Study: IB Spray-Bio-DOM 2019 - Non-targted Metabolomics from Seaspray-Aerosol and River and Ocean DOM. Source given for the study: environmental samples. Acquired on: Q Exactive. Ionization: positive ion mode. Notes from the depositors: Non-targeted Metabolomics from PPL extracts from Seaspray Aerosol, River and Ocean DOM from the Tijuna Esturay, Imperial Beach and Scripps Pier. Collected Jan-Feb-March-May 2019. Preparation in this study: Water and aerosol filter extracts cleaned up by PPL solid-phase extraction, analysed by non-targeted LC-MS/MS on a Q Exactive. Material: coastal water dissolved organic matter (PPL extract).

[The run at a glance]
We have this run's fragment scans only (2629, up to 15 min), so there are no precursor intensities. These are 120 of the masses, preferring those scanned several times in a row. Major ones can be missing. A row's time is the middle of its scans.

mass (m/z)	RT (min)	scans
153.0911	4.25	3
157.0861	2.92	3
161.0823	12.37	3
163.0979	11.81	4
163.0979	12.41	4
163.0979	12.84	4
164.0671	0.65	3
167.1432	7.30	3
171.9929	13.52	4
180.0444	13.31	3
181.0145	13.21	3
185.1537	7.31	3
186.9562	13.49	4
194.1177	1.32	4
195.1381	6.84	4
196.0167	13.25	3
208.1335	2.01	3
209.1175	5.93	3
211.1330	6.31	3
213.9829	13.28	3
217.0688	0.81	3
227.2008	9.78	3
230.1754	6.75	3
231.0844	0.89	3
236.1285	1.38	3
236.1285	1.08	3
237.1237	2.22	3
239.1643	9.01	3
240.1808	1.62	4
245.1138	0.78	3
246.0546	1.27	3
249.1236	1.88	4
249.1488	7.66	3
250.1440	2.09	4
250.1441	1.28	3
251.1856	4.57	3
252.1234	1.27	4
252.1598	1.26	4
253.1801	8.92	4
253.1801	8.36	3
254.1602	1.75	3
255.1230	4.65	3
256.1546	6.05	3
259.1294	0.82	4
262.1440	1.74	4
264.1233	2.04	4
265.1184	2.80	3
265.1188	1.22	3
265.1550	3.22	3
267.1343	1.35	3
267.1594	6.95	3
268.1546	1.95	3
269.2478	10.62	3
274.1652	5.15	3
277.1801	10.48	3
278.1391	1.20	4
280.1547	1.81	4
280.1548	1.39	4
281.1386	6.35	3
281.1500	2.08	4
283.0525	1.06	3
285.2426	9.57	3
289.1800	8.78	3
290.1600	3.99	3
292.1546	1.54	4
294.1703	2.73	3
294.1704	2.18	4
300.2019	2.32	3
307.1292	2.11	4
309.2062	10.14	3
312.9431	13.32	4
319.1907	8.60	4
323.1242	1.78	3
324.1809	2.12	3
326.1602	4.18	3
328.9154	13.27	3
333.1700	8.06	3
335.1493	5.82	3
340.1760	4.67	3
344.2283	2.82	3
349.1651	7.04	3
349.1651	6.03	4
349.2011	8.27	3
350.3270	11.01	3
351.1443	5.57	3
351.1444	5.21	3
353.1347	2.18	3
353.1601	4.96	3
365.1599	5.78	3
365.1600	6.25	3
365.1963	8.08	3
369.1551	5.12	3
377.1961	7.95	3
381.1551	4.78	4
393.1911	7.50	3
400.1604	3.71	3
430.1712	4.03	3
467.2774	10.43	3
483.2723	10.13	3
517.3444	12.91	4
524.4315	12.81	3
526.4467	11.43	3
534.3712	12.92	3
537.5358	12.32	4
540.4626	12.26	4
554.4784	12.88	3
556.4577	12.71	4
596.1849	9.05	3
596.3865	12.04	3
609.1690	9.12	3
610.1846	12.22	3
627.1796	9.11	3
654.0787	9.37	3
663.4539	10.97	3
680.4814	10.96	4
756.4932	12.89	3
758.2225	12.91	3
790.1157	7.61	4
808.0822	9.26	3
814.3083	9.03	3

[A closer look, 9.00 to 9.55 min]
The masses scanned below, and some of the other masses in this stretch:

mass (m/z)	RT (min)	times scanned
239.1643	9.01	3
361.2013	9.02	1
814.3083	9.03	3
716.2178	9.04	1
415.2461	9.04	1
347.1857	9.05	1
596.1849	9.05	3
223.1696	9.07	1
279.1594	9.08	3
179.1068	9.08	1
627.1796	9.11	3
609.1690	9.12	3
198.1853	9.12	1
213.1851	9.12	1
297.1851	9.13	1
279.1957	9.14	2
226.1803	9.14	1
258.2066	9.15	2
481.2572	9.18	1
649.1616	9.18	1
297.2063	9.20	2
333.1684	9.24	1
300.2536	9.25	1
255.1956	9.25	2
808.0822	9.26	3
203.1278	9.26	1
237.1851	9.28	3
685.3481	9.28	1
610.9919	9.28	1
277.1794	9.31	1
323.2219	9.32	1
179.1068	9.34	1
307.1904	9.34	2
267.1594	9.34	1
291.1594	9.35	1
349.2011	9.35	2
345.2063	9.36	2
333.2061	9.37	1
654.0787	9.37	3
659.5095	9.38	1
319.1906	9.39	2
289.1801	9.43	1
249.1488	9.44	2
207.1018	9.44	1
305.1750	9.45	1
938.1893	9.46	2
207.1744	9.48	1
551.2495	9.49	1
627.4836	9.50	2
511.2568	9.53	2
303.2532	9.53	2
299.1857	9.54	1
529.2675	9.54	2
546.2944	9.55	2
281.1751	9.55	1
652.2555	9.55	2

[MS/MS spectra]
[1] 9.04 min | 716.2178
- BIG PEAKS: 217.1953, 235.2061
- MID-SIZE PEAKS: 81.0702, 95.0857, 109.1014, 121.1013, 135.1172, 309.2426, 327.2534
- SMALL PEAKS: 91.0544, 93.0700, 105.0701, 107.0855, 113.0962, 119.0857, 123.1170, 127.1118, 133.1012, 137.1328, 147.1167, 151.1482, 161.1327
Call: Tentative formulas, best first: C34H38NO16+ 0.20. Fragments with one fitting formula: 161.1327 C12H17+, 151.1482 C11H19+, 147.1167 C11H15+, 137.1328 C10H17+, 135.1172 C10H15+, 133.1012 C10H13+, 127.1118 C8H15O+, 123.1170 C9H15+, 119.0857 C9H11+, 113.0962 C7H13O+, 109.1014 C8H13+, 107.0855 C8H11+, 105.0701 C8H9+, 95.0857 C7H11+, 93.0700 C7H9+, 91.0544 C7H7+, 81.0702 C6H9+.

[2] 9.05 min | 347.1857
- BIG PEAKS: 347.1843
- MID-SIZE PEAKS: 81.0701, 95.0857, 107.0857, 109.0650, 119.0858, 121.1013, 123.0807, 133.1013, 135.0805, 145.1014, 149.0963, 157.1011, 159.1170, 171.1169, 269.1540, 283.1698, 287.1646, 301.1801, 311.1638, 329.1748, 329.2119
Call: The ion is C20H27O5+.
Peaks: 347.1843 = C20H27O5+ (precursor); 329.1748 = C20H25O4+ loss of H2O; 311.1638 = C20H23O3+ loss of 2 H2O; 301.1801 = C19H25O3+ loss of CH2O2; 287.1646 = C18H23O3+ loss of C2H4O2; 283.1698 = C19H23O2+ loss of CH2O2 + H2O; 269.1540 = C18H21O2+ loss of C2H6O3; 171.1169 = C13H15+; 159.1170 = C12H15+; 157.1011 = C12H13+; 149.0963 = C10H13O+; 145.1014 = C11H13+; 135.0805 = C9H11O+; 133.1013 = C10H13+; 119.0858 = C9H11+; 109.0650 = C7H9O+; 107.0857 = C8H11+; 95.0857 = C7H11+; 81.0701 = C6H9+

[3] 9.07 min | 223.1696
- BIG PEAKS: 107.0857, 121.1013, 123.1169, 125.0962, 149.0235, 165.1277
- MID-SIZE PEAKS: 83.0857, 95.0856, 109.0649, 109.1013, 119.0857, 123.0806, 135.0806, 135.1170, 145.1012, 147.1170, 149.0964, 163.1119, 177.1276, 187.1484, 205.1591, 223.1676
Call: Ion C14H23O2+, likely [M+H]+ of C14H22O2; structure open.
Peaks: 223.1676 = C14H23O2+ (precursor); 205.1591 = C14H21O+ loss of H2O; 187.1484 = C14H19+ loss of 2 H2O; 177.1276 = C12H17O+ loss of C2H6O; 165.1277 = C11H17O+ loss of C3H6O; 163.1119 = C11H15O+ loss of C3H8O; 149.0964 = C10H13O+ loss of C4H10O; 147.1170 = C11H15+ loss of C3H8O2; 145.1012 = C11H13+; 135.1170 = C10H15+ loss of C4H8O2; 135.0806 = C9H11O+ loss of C5H12O; 125.0962 = C8H13O+ loss of C6H10O; 123.1169 = C9H15+; 119.0857 = C9H11+; 109.1013 = C8H13+; 109.0649 = C7H9O+; 107.0857 = C8H11+; 95.0856 = C7H11+; 83.0857 = C6H11+

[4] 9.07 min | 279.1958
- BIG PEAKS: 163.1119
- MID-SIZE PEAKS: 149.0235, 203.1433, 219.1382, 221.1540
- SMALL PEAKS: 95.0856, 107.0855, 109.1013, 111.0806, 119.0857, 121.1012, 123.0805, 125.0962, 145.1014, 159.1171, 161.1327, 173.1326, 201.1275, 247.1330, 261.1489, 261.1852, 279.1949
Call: The ion is C17H27O3+.
Peaks: 279.1949 = C17H27O3+ (precursor); 261.1852 = C17H25O2+ loss of H2O; 221.1540 = C14H21O2+ loss of C3H6O; 219.1382 = C14H19O2+ loss of C3H8O; 203.1433 = C14H19O+ loss of C3H8O2; 201.1275 = C14H17O+; 173.1326 = C13H17+; 163.1119 = C11H15O+; 161.1327 = C12H17+; 159.1171 = C12H15+; 145.1014 = C11H13+; 125.0962 = C8H13O+; 119.0857 = C9H11+; 111.0806 = C7H11O+; 109.1013 = C8H13+; 107.0855 = C8H11+; 95.0856 = C7H11+

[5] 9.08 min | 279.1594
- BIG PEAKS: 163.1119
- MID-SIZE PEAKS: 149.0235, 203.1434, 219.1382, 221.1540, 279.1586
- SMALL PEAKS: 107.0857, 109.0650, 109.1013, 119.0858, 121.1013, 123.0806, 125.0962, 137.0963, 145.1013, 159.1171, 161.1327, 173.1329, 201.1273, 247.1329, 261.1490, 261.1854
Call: The ion is C16H23O4+.
Peaks: 279.1586 = C16H23O4+ (precursor); 261.1490 = C16H21O3+ loss of H2O; 247.1329 = C15H19O3+ loss of CH4O; 221.1540 = C14H21O2+ loss of C2H2O2; 219.1382 = C14H19O2+ loss of C2H4O2; 203.1434 = C14H19O+ loss of C2H4O3; 201.1273 = C14H17O+ loss of C2H6O3; 173.1329 = C13H17+; 163.1119 = C11H15O+; 161.1327 = C12H17+; 159.1171 = C12H15+; 149.0235 = C8H5O3+; 145.1013 = C11H13+; 137.0963 = C9H13O+; 125.0962 = C8H13O+; 119.0858 = C9H11+; 109.1013 = C8H13+; 109.0650 = C7H9O+; 107.0857 = C8H11+

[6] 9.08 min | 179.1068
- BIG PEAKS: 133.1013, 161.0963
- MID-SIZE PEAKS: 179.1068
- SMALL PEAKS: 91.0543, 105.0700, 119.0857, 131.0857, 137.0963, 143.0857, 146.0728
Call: The ion is C11H15O2+.
Peaks: 179.1068 = C11H15O2+ (precursor); 161.0963 = C11H13O+ loss of H2O; 146.0728 = C10H10O+•; 143.0857 = C11H11+ loss of 2 H2O; 137.0963 = C9H13O+ loss of C2H2O; 133.1013 = C10H13+ loss of CH2O2; 131.0857 = C10H11+ loss of CH4O2; 119.0857 = C9H11+ loss of C2H4O2; 105.0700 = C8H9+ loss of C3H6O2

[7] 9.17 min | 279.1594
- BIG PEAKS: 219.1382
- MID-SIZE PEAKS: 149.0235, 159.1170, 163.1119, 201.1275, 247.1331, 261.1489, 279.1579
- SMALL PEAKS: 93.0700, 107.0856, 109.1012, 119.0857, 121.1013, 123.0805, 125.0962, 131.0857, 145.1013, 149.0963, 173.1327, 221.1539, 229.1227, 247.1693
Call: Ion C16H23O4+, likely [M+H]+ of C16H22O4; structure open.
Peaks: 279.1579 = C16H23O4+ (precursor); 261.1489 = C16H21O3+ loss of H2O; 247.1331 = C15H19O3+ loss of CH4O; 229.1227 = C15H17O2+; 221.1539 = C14H21O2+ loss of C2H2O2; 219.1382 = C14H19O2+ loss of C2H4O2; 201.1275 = C14H17O+ loss of C2H6O3; 173.1327 = C13H17+; 163.1119 = C11H15O+; 159.1170 = C12H15+; 149.0963 = C10H13O+; 149.0235 = C8H5O3+; 145.1013 = C11H13+; 131.0857 = C10H11+; 125.0962 = C8H13O+; 119.0857 = C9H11+; 109.1012 = C8H13+; 107.0856 = C8H11+; 93.0700 = C7H9+

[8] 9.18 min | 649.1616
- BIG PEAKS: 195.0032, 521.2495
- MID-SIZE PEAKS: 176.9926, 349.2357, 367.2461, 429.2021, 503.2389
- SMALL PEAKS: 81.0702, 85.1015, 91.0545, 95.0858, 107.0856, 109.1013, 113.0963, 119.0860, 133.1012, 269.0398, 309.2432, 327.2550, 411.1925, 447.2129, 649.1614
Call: Fragments with one fitting formula: 95.0858 C7H11+, 85.1015 C6H13+, 81.0702 C6H9+.

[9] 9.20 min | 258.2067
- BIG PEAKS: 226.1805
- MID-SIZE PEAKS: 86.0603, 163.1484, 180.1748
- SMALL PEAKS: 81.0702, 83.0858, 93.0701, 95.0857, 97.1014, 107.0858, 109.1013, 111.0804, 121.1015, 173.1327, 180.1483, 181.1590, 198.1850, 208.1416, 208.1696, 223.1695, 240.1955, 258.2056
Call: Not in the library, but it fragments like Val-C6:0 (CCCCCC(=O)NC(C(=O)O)C(C)C) offset by +42.0470 = +C3H6. Ion C14H28NO3+, neutral C14H27NO3. The scaffold is a hypothesis.
Peaks: 258.2056 = C14H28NO3+ (precursor); 226.1805 = C13H24NO2+ loss of CH4O; 223.1695 = C14H23O2+ loss of H2O + NH3; 208.1696 = C13H22NO+; 198.1850 = C12H24NO+ loss of C2H4O2; 181.1590 = C12H21O+ loss of C2H7NO2; 180.1748 = C12H22N+ loss of C2H6O3; 173.1327 = C13H17+; 163.1484 = C12H19+; 107.0858 = C8H11+; 97.1014 = C7H13+; 95.0857 = C7H11+; 93.0701 = C7H9+; 86.0603 = C4H8NO+; 81.0702 = C6H9+

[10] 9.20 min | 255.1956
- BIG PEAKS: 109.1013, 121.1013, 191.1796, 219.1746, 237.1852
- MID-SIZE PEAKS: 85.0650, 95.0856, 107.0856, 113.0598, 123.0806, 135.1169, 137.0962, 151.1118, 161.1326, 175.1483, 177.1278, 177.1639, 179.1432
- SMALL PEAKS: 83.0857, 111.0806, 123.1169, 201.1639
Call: The ion is C15H27O3+.
Peaks: 237.1852 = C15H25O2+ loss of H2O; 219.1746 = C15H23O+ loss of 2 H2O; 201.1639 = C15H21+ loss of 3 H2O; 191.1796 = C14H23+ loss of CH2O2 + H2O; 179.1432 = C12H19O+ loss of C3H8O2; 177.1639 = C13H21+ loss of C2H6O3; 177.1278 = C12H17O+; 175.1483 = C13H19+; 161.1326 = C12H17+; 151.1118 = C10H15O+; 137.0962 = C9H13O+; 135.1169 = C10H15+; 123.1169 = C9H15+; 113.0598 = C6H9O2+; 111.0806 = C7H11O+; 109.1013 = C8H13+; 107.0856 = C8H11+; 95.0856 = C7H11+; 85.0650 = C5H9O+; 83.0857 = C6H11+

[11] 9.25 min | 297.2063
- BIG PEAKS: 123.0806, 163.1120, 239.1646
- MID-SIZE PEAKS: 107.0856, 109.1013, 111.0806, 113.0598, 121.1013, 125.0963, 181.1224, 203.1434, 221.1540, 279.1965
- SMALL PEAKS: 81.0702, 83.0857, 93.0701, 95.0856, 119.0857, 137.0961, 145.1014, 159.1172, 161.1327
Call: Tentative composition C17H29O4+.
Peaks: 279.1965 = C17H27O3+ loss of H2O; 239.1646 = C14H23O3+ loss of C3H6O; 221.1540 = C14H21O2+ loss of C3H8O2; 203.1434 = C14H19O+; 181.1224 = C11H17O2+; 163.1120 = C11H15O+; 161.1327 = C12H17+; 159.1172 = C12H15+; 145.1014 = C11H13+; 137.0961 = C9H13O+; 125.0963 = C8H13O+; 119.0857 = C9H11+; 113.0598 = C6H9O2+; 111.0806 = C7H11O+; 109.1013 = C8H13+; 107.0856 = C8H11+; 95.0856 = C7H11+; 93.0701 = C7H9+; 83.0857 = C6H11+; 81.0702 = C6H9+

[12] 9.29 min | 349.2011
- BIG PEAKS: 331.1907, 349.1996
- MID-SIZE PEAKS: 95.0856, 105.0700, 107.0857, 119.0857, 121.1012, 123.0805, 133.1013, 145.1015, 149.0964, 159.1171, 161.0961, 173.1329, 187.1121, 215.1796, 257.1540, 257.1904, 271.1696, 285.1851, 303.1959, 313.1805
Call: The ion is C20H29O5+.
Peaks: 349.1996 = C20H29O5+ (precursor); 331.1907 = C20H27O4+ loss of H2O; 313.1805 = C20H25O3+ loss of 2 H2O; 303.1959 = C19H27O3+ loss of CH2O2; 285.1851 = C19H25O2+ loss of CH2O2 + H2O; 271.1696 = C18H23O2+ loss of C2H6O3; 257.1904 = C18H25O+ loss of C2H4O4; 257.1540 = C17H21O2+ loss of C3H8O3; 215.1796 = C16H23+; 187.1121 = C13H15O+; 173.1329 = C13H17+; 161.0961 = C11H13O+; 159.1171 = C12H15+; 149.0964 = C10H13O+; 145.1015 = C11H13+; 133.1013 = C10H13+; 119.0857 = C9H11+; 107.0857 = C8H11+; 105.0700 = C8H9+; 95.0856 = C7H11+

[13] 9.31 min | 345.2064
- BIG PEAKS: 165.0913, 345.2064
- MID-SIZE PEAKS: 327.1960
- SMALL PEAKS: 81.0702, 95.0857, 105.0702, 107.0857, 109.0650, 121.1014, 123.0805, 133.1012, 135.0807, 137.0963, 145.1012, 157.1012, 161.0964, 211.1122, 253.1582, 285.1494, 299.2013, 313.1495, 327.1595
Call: The ion is C21H29O4+.
Peaks: 345.2064 = C21H29O4+ (precursor); 327.1960 = C21H27O3+ loss of H2O; 299.2013 = C20H27O2+ loss of CH2O2; 285.1494 = C18H21O3+ loss of C3H8O; 253.1582 = C18H21O+ loss of C3H8O3; 211.1122 = C15H15O+; 165.0913 = C10H13O2+; 161.0964 = C11H13O+; 157.1012 = C12H13+; 145.1012 = C11H13+; 137.0963 = C9H13O+; 135.0807 = C9H11O+; 133.1012 = C10H13+; 109.0650 = C7H9O+; 107.0857 = C8H11+; 105.0702 = C8H9+; 95.0857 = C7H11+; 81.0702 = C6H9+

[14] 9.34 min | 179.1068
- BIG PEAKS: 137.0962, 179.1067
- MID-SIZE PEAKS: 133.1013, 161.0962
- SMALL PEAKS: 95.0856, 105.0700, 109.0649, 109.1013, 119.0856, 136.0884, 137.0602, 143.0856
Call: The ion is C11H15O2+. Likely class: Organooxygen compounds.
Peaks: 179.1067 = C11H15O2+ (precursor); 161.0962 = C11H13O+ loss of H2O; 143.0856 = C11H11+ loss of 2 H2O; 137.0962 = C9H13O+ loss of C2H2O; 137.0602 = C8H9O2+ loss of C3H6; 133.1013 = C10H13+ loss of CH2O2; 119.0856 = C9H11+ loss of C2H4O2; 109.1013 = C8H13+ loss of C3H2O2; 105.0700 = C8H9+ loss of C3H6O2; 95.0856 = C7H11+ loss of C4H4O2

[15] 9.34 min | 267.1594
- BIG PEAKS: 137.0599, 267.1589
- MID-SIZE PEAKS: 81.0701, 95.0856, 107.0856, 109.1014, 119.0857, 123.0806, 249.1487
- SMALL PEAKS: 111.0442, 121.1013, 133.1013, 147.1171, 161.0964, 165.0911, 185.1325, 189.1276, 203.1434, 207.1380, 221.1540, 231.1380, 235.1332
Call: The ion is C15H23O4+.
Peaks: 267.1589 = C15H23O4+ (precursor); 249.1487 = C15H21O3+ loss of H2O; 235.1332 = C14H19O3+ loss of CH4O; 231.1380 = C15H19O2+ loss of 2 H2O; 221.1540 = C14H21O2+ loss of CH2O2; 207.1380 = C13H19O2+ loss of C2H4O2; 203.1434 = C14H19O+ loss of CH2O2 + H2O; 189.1276 = C13H17O+ loss of C2H6O3; 185.1325 = C14H17+; 165.0911 = C10H13O2+; 161.0964 = C11H13O+; 147.1171 = C11H15+; 137.0599 = C8H9O2+; 133.1013 = C10H13+; 119.0857 = C9H11+; 111.0442 = C6H7O2+; 109.1014 = C8H13+; 107.0856 = C8H11+; 95.0856 = C7H11+; 81.0701 = C6H9+

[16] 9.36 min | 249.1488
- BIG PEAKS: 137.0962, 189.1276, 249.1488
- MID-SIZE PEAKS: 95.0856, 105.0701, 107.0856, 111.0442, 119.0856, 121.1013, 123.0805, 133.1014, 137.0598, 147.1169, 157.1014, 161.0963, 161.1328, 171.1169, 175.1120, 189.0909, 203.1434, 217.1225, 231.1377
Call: The ion is C15H21O3+.
Peaks: 249.1488 = C15H21O3+ (precursor); 231.1377 = C15H19O2+ loss of H2O; 217.1225 = C14H17O2+ loss of CH4O; 203.1434 = C14H19O+ loss of CH2O2; 189.1276 = C13H17O+ loss of C2H4O2; 189.0909 = C12H13O2+ loss of C3H8O; 175.1120 = C12H15O+ loss of C3H6O2; 171.1169 = C13H15+ loss of C2H6O3; 161.1328 = C12H17+ loss of C3H4O3; 161.0963 = C11H13O+ loss of C4H8O2; 157.1014 = C12H13+ loss of C3H8O3; 147.1169 = C11H15+; 137.0962 = C9H13O+; 137.0598 = C8H9O2+; 133.1014 = C10H13+; 119.0856 = C9H11+; 111.0442 = C6H7O2+; 107.0856 = C8H11+; 105.0701 = C8H9+; 95.0856 = C7H11+

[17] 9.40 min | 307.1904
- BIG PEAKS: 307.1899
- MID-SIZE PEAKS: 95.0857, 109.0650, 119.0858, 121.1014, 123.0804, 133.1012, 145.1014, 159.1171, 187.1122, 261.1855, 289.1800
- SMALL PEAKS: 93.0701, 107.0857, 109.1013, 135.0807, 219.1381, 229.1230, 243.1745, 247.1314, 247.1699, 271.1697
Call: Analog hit: Damsin | C=C1C(=O)OC2C1CCC(C)C1CCC(=O)C12C | [M+H]+ | delta +58.0419 | +C3H6O. Ion C18H27O4+, neutral C18H26O4. The link is tentative.
Peaks: 307.1899 = C18H27O4+ (precursor); 289.1800 = C18H25O3+ loss of H2O; 271.1697 = C18H23O2+ loss of 2 H2O; 261.1855 = C17H25O2+ loss of CH2O2; 247.1699 = C16H23O2+ loss of C2H4O2; 243.1745 = C17H23O+ loss of CH2O2 + H2O; 229.1230 = C15H17O2+; 219.1381 = C14H19O2+ loss of C4H8O2; 187.1122 = C13H15O+; 159.1171 = C12H15+; 145.1014 = C11H13+; 135.0807 = C9H11O+; 133.1012 = C10H13+; 119.0858 = C9H11+; 109.0650 = C7H9O+; 107.0857 = C8H11+; 95.0857 = C7H11+; 93.0701 = C7H9+

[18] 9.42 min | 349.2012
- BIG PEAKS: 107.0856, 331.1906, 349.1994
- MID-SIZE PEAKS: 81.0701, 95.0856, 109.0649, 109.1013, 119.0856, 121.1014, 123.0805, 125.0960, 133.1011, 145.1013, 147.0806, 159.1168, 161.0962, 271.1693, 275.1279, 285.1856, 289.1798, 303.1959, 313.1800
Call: The ion is C20H29O5+.
Peaks: 349.1994 = C20H29O5+ (precursor); 331.1906 = C20H27O4+ loss of H2O; 313.1800 = C20H25O3+ loss of 2 H2O; 303.1959 = C19H27O3+ loss of CH2O2; 289.1798 = C18H25O3+ loss of C2H4O2; 285.1856 = C19H25O2+ loss of CH2O2 + H2O; 275.1279 = C16H19O4+ loss of C4H10O; 271.1693 = C18H23O2+ loss of C2H6O3; 161.0962 = C11H13O+; 159.1168 = C12H15+; 147.0806 = C10H11O+; 145.1013 = C11H13+; 133.1011 = C10H13+; 125.0960 = C8H13O+; 119.0856 = C9H11+; 109.1013 = C8H13+; 109.0649 = C7H9O+; 107.0856 = C8H11+; 95.0856 = C7H11+; 81.0701 = C6H9+

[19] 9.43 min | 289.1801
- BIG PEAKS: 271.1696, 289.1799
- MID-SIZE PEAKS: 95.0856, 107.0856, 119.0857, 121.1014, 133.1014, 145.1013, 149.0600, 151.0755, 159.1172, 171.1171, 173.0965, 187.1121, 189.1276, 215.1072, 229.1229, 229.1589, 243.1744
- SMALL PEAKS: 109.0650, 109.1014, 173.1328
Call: The ion is C18H25O3+.
Peaks: 289.1799 = C18H25O3+ (precursor); 271.1696 = C18H23O2+ loss of H2O; 243.1744 = C17H23O+ loss of CH2O2; 229.1589 = C16H21O+ loss of C2H4O2; 229.1229 = C15H17O2+ loss of C3H8O; 215.1072 = C14H15O2+ loss of C4H10O; 189.1276 = C13H17O+; 187.1121 = C13H15O+; 173.1328 = C13H17+; 173.0965 = C12H13O+; 171.1171 = C13H15+; 159.1172 = C12H15+; 151.0755 = C9H11O2+; 149.0600 = C9H9O2+; 145.1013 = C11H13+; 133.1014 = C10H13+; 119.0857 = C9H11+; 109.1014 = C8H13+; 109.0650 = C7H9O+; 107.0856 = C8H11+; 95.0856 = C7H11+

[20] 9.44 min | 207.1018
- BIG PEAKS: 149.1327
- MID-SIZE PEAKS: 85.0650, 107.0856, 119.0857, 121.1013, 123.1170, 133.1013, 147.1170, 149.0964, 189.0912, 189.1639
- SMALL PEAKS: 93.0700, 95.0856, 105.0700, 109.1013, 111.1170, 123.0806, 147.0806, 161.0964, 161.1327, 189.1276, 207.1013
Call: The ion is C12H15O3+.
Peaks: 207.1013 = C12H15O3+ (precursor); 189.0912 = C12H13O2+ loss of H2O; 161.0964 = C11H13O+ loss of CH2O2; 149.0964 = C10H13O+ loss of C2H2O2; 147.0806 = C10H11O+ loss of C2H4O2; 133.1013 = C10H13+ loss of C2H2O3; 123.1170 = C9H15+ loss of C3O3; 119.0857 = C9H11+ loss of C3H4O3; 109.1013 = C8H13+ loss of C4H2O3; 107.0856 = C8H11+; 105.0700 = C8H9+; 95.0856 = C7H11+; 93.0700 = C7H9+; 85.0650 = C5H9O+

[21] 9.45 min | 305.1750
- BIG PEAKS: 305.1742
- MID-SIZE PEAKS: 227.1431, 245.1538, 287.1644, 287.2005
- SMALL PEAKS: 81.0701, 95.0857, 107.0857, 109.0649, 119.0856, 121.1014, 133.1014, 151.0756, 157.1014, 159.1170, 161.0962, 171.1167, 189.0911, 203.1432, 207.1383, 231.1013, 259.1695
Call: The ion is C18H25O4+.
Peaks: 305.1742 = C18H25O4+ (precursor); 287.1644 = C18H23O3+ loss of H2O; 259.1695 = C17H23O2+ loss of CH2O2; 245.1538 = C16H21O2+ loss of C2H4O2; 231.1013 = C14H15O3+ loss of C4H10O; 227.1431 = C16H19O+ loss of C2H6O3; 207.1383 = C13H19O2+ loss of C5H6O2; 203.1432 = C14H19O+; 189.0911 = C12H13O2+; 171.1167 = C13H15+; 161.0962 = C11H13O+; 159.1170 = C12H15+; 157.1014 = C12H13+; 151.0756 = C9H11O2+; 133.1014 = C10H13+; 119.0856 = C9H11+; 109.0649 = C7H9O+; 107.0857 = C8H11+; 95.0857 = C7H11+; 81.0701 = C6H9+

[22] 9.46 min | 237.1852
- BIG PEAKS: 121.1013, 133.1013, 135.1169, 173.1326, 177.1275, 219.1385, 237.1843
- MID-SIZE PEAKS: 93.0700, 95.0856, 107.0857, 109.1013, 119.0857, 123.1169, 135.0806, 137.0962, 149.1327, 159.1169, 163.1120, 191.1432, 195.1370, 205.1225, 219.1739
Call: The ion is C15H25O2+.
Peaks: 237.1843 = C15H25O2+ (precursor); 219.1739 = C15H23O+ loss of H2O; 191.1432 = C13H19O+ loss of C2H6O; 177.1275 = C12H17O+ loss of C3H8O; 173.1326 = C13H17+; 163.1120 = C11H15O+ loss of C4H10O; 159.1169 = C12H15+; 149.1327 = C11H17+ loss of C4H8O2; 137.0962 = C9H13O+; 135.1169 = C10H15+; 135.0806 = C9H11O+; 133.1013 = C10H13+; 123.1169 = C9H15+; 119.0857 = C9H11+; 109.1013 = C8H13+; 107.0857 = C8H11+; 95.0856 = C7H11+; 93.0700 = C7H9+

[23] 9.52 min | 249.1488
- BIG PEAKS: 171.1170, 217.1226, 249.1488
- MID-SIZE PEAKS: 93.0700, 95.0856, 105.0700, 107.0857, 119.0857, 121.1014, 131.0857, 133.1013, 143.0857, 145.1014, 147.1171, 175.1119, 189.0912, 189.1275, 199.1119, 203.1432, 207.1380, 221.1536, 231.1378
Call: The ion is C15H21O3+.
Peaks: 249.1488 = C15H21O3+ (precursor); 231.1378 = C15H19O2+ loss of H2O; 221.1536 = C14H21O2+ loss of CO; 217.1226 = C14H17O2+ loss of CH4O; 207.1380 = C13H19O2+ loss of C2H2O; 203.1432 = C14H19O+ loss of CH2O2; 199.1119 = C14H15O+; 189.1275 = C13H17O+ loss of C2H4O2; 189.0912 = C12H13O2+ loss of C3H8O; 175.1119 = C12H15O+ loss of C3H6O2; 171.1170 = C13H15+ loss of C2H6O3; 147.1171 = C11H15+; 145.1014 = C11H13+; 143.0857 = C11H11+; 133.1013 = C10H13+; 131.0857 = C10H11+; 119.0857 = C9H11+; 107.0857 = C8H11+; 105.0700 = C8H9+; 95.0856 = C7H11+; 93.0700 = C7H9+

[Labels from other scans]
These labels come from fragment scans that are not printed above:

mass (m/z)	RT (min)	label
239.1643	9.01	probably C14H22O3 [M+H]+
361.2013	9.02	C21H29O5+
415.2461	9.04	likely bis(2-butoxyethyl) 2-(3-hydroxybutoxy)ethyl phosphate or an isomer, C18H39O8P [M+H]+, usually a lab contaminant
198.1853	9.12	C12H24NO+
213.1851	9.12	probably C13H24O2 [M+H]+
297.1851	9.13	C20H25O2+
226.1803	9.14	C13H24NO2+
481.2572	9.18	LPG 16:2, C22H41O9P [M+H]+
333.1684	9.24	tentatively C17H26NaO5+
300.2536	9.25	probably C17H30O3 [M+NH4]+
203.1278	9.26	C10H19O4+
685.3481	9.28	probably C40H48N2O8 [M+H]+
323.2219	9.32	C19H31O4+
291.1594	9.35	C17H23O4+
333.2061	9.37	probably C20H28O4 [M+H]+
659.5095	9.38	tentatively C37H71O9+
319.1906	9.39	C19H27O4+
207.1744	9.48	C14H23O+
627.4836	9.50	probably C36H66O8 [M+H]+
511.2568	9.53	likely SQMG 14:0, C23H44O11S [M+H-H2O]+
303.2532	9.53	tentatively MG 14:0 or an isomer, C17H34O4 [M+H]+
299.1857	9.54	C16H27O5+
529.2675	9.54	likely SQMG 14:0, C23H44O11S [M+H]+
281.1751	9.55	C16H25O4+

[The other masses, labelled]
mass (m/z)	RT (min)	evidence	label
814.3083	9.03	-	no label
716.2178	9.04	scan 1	no label
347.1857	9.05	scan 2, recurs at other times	C20H27O5+ (perhaps background, or a peak's tail)
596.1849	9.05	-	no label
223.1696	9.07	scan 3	probably C14H22O2 [M+H]+
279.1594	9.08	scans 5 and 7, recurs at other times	probably C16H22O4 [M+H]+ (perhaps background, or a peak's tail)
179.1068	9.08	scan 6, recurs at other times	C11H15O2+ (perhaps background, or a peak's tail)
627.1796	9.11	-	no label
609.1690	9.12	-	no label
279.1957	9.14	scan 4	C17H27O3+
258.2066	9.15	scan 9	C14H28NO3+
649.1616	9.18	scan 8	no label
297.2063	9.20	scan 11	tentatively C17H29O4+
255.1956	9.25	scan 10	C15H27O3+
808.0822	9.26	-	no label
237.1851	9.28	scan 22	C15H25O2+
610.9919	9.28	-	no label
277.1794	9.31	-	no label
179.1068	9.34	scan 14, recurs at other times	C11H15O2+ (perhaps background, or a peak's tail)
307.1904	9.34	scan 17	probably C18H26O4 [M+H]+
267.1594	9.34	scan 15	C15H23O4+
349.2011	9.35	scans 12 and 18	C20H29O5+
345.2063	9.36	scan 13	C21H29O4+
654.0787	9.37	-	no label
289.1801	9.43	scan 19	C18H25O3+
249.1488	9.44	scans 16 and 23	C15H21O3+
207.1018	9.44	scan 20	C12H15O3+
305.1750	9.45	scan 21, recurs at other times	C18H25O4+ (perhaps background, or a peak's tail)
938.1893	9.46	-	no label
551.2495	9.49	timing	probably [M+Na]+ of the molecule that gives 529.2675 (likely SQMG 14:0)
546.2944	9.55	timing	probably [M+NH4]+ of the molecule that gives 529.2675 (likely SQMG 14:0)
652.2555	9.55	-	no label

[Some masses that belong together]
- At 9.54 min, 3 masses probably come from one molecule, likely SQMG 14:0 (C23H44O11S): 529.2675 [M+H]+, 551.2495 [M+Na]+ and 546.2944 [M+NH4]+.